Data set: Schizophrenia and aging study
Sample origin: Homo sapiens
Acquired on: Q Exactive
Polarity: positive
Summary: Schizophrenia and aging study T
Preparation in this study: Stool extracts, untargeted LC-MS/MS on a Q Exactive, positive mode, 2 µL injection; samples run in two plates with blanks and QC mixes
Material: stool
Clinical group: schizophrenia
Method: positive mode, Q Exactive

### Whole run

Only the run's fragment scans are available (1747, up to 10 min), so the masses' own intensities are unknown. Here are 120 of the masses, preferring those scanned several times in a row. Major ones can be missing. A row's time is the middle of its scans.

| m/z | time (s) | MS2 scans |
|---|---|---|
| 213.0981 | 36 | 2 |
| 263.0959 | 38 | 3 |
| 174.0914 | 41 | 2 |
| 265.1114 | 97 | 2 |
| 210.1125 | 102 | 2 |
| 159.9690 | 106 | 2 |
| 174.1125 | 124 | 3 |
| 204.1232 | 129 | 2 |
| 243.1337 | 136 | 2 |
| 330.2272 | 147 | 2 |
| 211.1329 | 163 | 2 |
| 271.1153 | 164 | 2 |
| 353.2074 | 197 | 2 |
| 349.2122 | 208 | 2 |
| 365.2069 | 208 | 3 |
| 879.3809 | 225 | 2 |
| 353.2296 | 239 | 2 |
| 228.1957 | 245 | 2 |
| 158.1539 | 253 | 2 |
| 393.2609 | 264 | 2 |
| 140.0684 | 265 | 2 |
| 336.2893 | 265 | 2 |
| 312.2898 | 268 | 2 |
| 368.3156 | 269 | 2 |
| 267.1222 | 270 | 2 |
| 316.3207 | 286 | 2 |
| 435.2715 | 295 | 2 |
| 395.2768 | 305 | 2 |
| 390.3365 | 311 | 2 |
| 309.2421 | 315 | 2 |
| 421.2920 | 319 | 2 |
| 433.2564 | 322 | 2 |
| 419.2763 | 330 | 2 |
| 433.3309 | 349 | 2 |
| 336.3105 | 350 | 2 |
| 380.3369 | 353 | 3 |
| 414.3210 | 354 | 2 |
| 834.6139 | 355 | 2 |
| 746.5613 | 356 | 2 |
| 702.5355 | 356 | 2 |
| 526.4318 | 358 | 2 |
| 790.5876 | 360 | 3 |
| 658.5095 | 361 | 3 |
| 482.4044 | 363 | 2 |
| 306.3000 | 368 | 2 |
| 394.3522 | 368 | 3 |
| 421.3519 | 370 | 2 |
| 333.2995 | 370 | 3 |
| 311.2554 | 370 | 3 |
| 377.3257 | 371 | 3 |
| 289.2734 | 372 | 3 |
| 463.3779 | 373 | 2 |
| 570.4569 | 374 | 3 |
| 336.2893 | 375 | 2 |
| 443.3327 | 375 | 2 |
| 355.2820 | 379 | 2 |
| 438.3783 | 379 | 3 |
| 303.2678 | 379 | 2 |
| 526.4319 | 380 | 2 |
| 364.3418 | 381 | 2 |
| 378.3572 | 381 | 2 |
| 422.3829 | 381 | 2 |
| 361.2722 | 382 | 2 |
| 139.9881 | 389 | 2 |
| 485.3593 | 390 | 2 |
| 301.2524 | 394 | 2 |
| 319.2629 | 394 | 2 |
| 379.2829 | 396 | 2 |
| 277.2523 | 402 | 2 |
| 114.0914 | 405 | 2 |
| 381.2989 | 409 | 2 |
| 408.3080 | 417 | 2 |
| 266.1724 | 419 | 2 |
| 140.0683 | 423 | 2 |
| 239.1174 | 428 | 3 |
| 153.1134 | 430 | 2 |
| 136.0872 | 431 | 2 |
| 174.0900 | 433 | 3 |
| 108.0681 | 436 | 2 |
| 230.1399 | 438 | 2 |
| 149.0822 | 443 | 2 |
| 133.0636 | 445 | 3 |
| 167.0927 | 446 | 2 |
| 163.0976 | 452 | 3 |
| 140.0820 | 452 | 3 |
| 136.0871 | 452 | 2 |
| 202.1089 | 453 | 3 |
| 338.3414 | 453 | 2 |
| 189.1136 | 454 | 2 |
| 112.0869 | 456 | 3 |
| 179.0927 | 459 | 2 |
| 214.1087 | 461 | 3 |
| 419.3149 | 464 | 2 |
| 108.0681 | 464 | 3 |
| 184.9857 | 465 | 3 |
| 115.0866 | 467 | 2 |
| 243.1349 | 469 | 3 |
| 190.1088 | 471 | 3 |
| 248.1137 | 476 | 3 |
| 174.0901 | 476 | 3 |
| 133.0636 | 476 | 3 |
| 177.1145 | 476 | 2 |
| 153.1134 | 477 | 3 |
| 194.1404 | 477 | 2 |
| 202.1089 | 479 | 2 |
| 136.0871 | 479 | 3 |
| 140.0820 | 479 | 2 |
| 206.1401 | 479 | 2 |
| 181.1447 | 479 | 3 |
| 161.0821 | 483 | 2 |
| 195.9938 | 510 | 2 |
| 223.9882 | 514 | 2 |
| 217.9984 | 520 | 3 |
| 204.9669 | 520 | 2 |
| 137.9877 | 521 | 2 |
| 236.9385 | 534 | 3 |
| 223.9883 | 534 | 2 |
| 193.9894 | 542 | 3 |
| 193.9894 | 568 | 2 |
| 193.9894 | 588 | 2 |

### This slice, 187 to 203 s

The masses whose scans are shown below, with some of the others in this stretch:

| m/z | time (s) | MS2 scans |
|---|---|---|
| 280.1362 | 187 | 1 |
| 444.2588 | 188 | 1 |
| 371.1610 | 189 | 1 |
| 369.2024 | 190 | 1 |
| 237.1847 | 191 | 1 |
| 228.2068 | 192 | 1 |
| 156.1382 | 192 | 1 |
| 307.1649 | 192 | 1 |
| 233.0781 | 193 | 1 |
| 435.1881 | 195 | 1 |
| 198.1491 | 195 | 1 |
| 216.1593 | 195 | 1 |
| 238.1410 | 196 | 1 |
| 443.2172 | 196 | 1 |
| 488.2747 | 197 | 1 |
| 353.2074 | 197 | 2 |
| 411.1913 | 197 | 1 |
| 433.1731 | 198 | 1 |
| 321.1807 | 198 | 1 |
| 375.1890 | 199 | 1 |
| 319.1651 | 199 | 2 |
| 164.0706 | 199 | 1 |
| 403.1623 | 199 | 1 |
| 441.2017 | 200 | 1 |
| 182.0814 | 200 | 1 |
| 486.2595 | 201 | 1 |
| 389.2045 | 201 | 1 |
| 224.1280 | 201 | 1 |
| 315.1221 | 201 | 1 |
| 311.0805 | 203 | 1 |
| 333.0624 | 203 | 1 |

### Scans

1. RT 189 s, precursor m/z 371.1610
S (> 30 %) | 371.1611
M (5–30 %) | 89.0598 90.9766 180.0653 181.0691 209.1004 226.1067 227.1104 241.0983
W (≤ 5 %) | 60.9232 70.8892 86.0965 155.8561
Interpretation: Small ions: 89.0598 C4H9O2+, 86.0965 C5H12N+. Possible markers: 89.0598 (polyethylene glycol unit), 86.0965 (leucine or isoleucine immonium).

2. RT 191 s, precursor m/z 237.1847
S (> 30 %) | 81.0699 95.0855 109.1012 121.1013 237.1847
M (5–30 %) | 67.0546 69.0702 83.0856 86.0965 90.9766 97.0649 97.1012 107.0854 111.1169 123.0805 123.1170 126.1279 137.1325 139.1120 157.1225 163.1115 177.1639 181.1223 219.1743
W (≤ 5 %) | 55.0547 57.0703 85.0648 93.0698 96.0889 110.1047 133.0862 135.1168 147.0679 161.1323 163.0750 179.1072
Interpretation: Peaks explained: 109.1012 C8H13+, 95.0855 C7H11+. Composition C15H25O2+; not identified further.

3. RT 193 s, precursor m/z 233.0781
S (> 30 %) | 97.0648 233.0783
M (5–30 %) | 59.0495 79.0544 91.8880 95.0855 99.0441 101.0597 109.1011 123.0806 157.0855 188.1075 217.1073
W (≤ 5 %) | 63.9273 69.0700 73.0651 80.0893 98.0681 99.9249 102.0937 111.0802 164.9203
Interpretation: Best ion formula, uncertain: C11H14NaO4+. This scan alone may not settle the call.

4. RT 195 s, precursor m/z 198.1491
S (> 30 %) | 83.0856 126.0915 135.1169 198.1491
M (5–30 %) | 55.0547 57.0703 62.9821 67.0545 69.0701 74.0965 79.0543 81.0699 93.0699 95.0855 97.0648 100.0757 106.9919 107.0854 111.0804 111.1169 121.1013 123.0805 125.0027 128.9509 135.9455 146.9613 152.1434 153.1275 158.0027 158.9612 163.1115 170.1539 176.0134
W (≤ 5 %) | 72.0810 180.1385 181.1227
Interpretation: Mass differences fit CH3NO to 153.1275, CH2O2 to 152.1434, C3H9NO2 to 107.0854. Composition C11H20NO2+; not identified further. This scan alone may not settle the call.
Candidates, with the chance of each:
  0.08 azacyclododecane-2,12-dione, O=C1CCCCCCCCCC(=O)N1 as [M+H]+
  0.03 11-amino-11-oxoundecanoic acid, NC(=O)CCCCCCCCCC(=O)O as [M+H-H2O]+ (in silico)
  0.89 none of these

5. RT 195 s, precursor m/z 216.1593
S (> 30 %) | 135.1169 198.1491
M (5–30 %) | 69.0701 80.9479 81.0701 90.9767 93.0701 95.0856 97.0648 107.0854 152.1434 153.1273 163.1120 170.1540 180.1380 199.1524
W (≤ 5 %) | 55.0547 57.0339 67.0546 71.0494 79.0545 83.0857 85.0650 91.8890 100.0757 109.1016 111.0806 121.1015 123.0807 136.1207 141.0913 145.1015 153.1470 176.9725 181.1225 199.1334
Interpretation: Assigned ions: 198.1491 C11H20NO2+, 153.1273 C10H17O+, 152.1434 C10H18N+, 135.1169 C10H15+, 97.0648 C6H9O+, 69.0701 C5H9+. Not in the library, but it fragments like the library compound (CCCC(C)CC(CN)CC(=O)O) offset by +27.9949 = +CO. That gives C11H21NO3 ([M+H]+). Treat the relationship as a lead only.

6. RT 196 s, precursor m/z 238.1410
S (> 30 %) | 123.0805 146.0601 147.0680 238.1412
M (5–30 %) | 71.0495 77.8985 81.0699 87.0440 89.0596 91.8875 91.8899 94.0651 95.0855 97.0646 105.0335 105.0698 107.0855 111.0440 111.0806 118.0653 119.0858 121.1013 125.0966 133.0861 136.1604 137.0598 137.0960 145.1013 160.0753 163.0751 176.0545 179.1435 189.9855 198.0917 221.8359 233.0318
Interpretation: Comes out with scan 5, and the two masses fit one molecule, C11H21NO3, as [M+H]+ there and [M+Na]+ here. So this ion is probably C11H21NNaO3+.

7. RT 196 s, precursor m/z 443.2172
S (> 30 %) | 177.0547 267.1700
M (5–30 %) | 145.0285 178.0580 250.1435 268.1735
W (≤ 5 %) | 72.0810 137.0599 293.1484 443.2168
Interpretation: Level 3: related to the [M+H]+ ion of Diferuloyl putrescine, COc1cc(C=CC(=O)NCCCCNC(=O)C=Cc2ccc(O)c(OC)c2)ccc1O, with +H2 (+2.0157 Da). Likely C24H30N2O6, observed as [M+H]+. Likely change: two more hydrogens (a reduced form). Treat the relationship as a lead only.

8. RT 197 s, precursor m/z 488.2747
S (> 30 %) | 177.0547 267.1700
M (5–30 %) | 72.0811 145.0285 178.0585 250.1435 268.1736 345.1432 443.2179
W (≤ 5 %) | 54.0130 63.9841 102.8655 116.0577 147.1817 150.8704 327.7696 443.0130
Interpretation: Mass differences fit C2H7N to 443.2179. Small ions: 72.0811 C4H10N+. Ranked ion formulas (unconfirmed): C26H38N3O6+ 0.16.

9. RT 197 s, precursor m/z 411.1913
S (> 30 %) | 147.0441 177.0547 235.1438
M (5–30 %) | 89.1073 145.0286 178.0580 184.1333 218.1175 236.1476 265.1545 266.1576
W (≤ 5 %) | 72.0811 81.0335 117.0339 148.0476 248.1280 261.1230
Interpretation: Likely COc1cc(C=CC(=O)NCCCCNC(=O)C=Cc2ccc(O)cc2)ccc1O (C23H26N2O5, [M+H]+). Class: Cinnamic acids and derivatives.
Candidates for C23H26N2O5 [M+H]+, with the chance of each:
  0.71 COc1cc(C=CC(=O)NCCCCNC(=O)C=Cc2ccc(O)cc2)ccc1O
  0.04 Coumaroyl feruloylputrescine, COc1cc(C=CC(=O)N(CCCCN)C(=O)C=Cc2ccc(O)cc2)ccc1O
  0.25 none of these

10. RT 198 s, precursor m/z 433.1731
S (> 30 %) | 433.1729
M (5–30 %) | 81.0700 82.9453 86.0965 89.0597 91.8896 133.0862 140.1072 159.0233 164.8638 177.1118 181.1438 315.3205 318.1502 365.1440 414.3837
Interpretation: Appears at about the same time as scan 9, and the two masses fit one molecule, C23H26N2O5, as [M+H]+ there and [M+Na]+ here. The ion is then C23H26N2NaO5+.

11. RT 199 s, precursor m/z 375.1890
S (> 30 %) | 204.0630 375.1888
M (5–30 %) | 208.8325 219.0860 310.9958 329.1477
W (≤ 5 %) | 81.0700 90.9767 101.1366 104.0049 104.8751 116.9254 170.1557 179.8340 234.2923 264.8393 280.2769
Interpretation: Mass differences fit C2H6O to 329.1477. Best ion formula, uncertain: C18H28N2NaO5+. Another ion of the same compound would help confirm this.

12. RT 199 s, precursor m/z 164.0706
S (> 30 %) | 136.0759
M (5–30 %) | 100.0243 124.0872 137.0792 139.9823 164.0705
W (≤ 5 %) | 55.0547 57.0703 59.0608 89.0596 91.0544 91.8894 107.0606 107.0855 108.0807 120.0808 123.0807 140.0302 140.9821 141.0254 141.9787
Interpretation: Mass differences fit CO to 136.0759. [M+H-H2O]+ of C9H11NO3; a weak lead is Tyrosine, NC(Cc1ccc(O)cc1)C(=O)O or something close to it. This scan alone may not settle the call.

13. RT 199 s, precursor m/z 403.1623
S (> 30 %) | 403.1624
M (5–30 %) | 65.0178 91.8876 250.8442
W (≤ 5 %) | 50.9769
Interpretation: Composition C22H24N2NaO4+; not identified further. Another ion of the same compound would help confirm this.

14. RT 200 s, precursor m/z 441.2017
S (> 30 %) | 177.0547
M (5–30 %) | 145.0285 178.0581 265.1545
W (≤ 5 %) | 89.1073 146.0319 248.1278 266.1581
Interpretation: Diferuloyl putrescine, C24H28N2O6, [M+H]+, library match (level 2). SMILES COc1cc(C=CC(=O)NCCCCNC(=O)C=Cc2ccc(O)c(OC)c2)ccc1O

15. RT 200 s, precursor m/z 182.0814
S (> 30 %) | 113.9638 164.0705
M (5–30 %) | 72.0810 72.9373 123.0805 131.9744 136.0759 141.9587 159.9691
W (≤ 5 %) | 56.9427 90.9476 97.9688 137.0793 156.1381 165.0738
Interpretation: Appears at about the same time as scan 12, and the two masses fit one molecule, C9H11NO3, as [M+H-H2O]+ there and [M+H]+ here. So this ion is probably C9H12NO3+.

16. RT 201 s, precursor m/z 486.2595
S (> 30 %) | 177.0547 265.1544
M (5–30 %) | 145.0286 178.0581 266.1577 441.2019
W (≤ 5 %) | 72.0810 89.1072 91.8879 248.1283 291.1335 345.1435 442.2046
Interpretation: Ranked ion formulas (unconfirmed): C26H36N3O6+ 0.39.

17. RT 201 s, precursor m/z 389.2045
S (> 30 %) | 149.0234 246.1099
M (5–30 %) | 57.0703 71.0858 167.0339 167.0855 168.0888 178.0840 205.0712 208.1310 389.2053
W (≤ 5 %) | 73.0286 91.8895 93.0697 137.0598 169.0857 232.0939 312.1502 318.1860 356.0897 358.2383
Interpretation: Best ion formula, uncertain: C19H30N2NaO5+.

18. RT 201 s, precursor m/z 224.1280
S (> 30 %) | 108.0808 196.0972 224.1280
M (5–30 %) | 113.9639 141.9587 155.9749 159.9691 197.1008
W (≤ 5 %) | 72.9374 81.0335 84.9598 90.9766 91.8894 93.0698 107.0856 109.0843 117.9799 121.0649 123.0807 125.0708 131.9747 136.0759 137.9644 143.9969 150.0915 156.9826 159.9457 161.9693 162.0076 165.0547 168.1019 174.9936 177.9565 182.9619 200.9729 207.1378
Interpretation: Mass differences fit C2H4 to 196.0972. Assigned product ions: 196.0972 C10H14NO3+, 108.0808 C7H10N+. Best ion formula, uncertain: C12H18NO3+.

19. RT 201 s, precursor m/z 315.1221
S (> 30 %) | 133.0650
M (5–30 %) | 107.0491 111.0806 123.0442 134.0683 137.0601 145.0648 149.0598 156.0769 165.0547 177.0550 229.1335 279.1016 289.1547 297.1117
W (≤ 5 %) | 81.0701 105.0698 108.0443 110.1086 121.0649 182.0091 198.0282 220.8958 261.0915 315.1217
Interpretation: Mass differences fit H2O to 297.1117. Fragment formulas: 165.0547 C9H9O3+, 133.0650 C9H9O+, 123.0442 C7H7O2+, 107.0491 C7H7O+. Ion C18H19O5+, likely [M+H]+ of C18H18O5; structure open.
Candidates for C18H18O5 [M+H]+, with the chance of each:
  0.26 5-Hydroxyenterolactone, O=C1OCC(Cc2cccc(O)c2)C1Cc1cc(O)cc(O)c1
  0.10 4'-Hydroxyenterolactone, O=C1OCC(Cc2ccc(O)c(O)c2)C1Cc1cccc(O)c1
  0.08 4-Hydroxyenterolactone, O=C1OCC(Cc2cccc(O)c2)C1Cc1ccc(O)c(O)c1
  0.04 6'-Hydroxyenterolactone, O=C1OCC(Cc2cc(O)ccc2O)C1Cc1cccc(O)c1
  0.04 6-Hydroxyenterolactone, O=C1OCC(Cc2cccc(O)c2)C1Cc1cc(O)ccc1O
  0.48 none of these

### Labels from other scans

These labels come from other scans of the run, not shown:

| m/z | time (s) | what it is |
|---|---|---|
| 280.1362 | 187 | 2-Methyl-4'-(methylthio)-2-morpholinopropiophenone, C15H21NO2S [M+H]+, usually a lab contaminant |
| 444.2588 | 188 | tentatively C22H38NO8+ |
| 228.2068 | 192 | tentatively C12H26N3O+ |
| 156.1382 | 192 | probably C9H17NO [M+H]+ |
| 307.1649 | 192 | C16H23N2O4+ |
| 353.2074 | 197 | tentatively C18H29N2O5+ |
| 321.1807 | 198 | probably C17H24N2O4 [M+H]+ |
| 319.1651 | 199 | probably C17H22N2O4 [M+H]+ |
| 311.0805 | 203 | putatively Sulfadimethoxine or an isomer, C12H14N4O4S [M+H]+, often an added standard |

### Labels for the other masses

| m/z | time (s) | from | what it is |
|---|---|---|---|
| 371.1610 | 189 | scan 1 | no label |
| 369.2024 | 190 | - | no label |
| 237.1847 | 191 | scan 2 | C15H25O2+ |
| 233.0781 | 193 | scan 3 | tentatively C11H14NaO4+ |
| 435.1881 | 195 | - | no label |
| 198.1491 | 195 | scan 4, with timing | probably [M+H-H2O]+ of the molecule that gives 216.1593 (C11H21NO3) |
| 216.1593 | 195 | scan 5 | probably C11H21NO3 [M+H]+ |
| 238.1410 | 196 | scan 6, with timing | probably [M+Na]+ of the molecule that gives 216.1593 (C11H21NO3) |
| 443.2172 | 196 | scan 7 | probably C24H30N2O6 [M+H]+ |
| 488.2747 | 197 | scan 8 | no label |
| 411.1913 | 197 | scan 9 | likely COc1cc(C=CC(=O)NCCCCNC(=O)C=Cc2ccc(O)cc2)ccc1O, C23H26N2O5 [M+H]+ |
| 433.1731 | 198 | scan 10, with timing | probably [M+Na]+ of the molecule that gives 411.1913 (C23H26N2O5) |
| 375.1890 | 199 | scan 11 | tentatively C18H28N2NaO5+ |
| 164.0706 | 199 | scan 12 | tentatively Tyrosine or an isomer, C9H11NO3 [M+H-H2O]+ |
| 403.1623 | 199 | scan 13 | probably C22H24N2NaO4+ |
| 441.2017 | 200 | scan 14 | putatively Diferuloyl putrescine, C24H28N2O6 [M+H]+ |
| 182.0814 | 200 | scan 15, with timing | probably [M+H]+ of the molecule that gives 164.0706 (tentatively Tyrosine or an isomer) |
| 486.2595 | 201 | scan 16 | no label |
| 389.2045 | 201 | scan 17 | tentatively C19H30N2NaO5+ |
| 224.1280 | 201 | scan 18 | tentatively C12H18NO3+ |
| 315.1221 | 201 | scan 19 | probably C18H18O5 [M+H]+ |
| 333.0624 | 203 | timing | probably [M+Na]+ of the molecule that gives 311.0805 (putatively Sulfadimethoxine or an isomer), often an added standard |

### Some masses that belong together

- At 195 s, 3 masses probably come from one molecule, C11H21NO3: 216.1593 [M+H]+, 238.1410 [M+Na]+ and 198.1491 [M+H-H2O]+.
- At 197 s, 2 masses probably come from one molecule, likely COc1cc(C=CC(=O)NCCCCNC(=O)C=Cc2ccc(O)cc2)ccc1O (C23H26N2O5): 411.1913 [M+H]+ and 433.1731 [M+Na]+.
- At 199 s, 2 masses probably come from one molecule, tentatively Tyrosine or an isomer (C9H11NO3): 164.0706 [M+H-H2O]+ and 182.0814 [M+H]+.
- At 203 s, 2 masses probably come from one molecule, putatively Sulfadimethoxine or an isomer (C12H14N4O4S), often an added standard: 311.0805 [M+H]+ and 333.0624 [M+Na]+.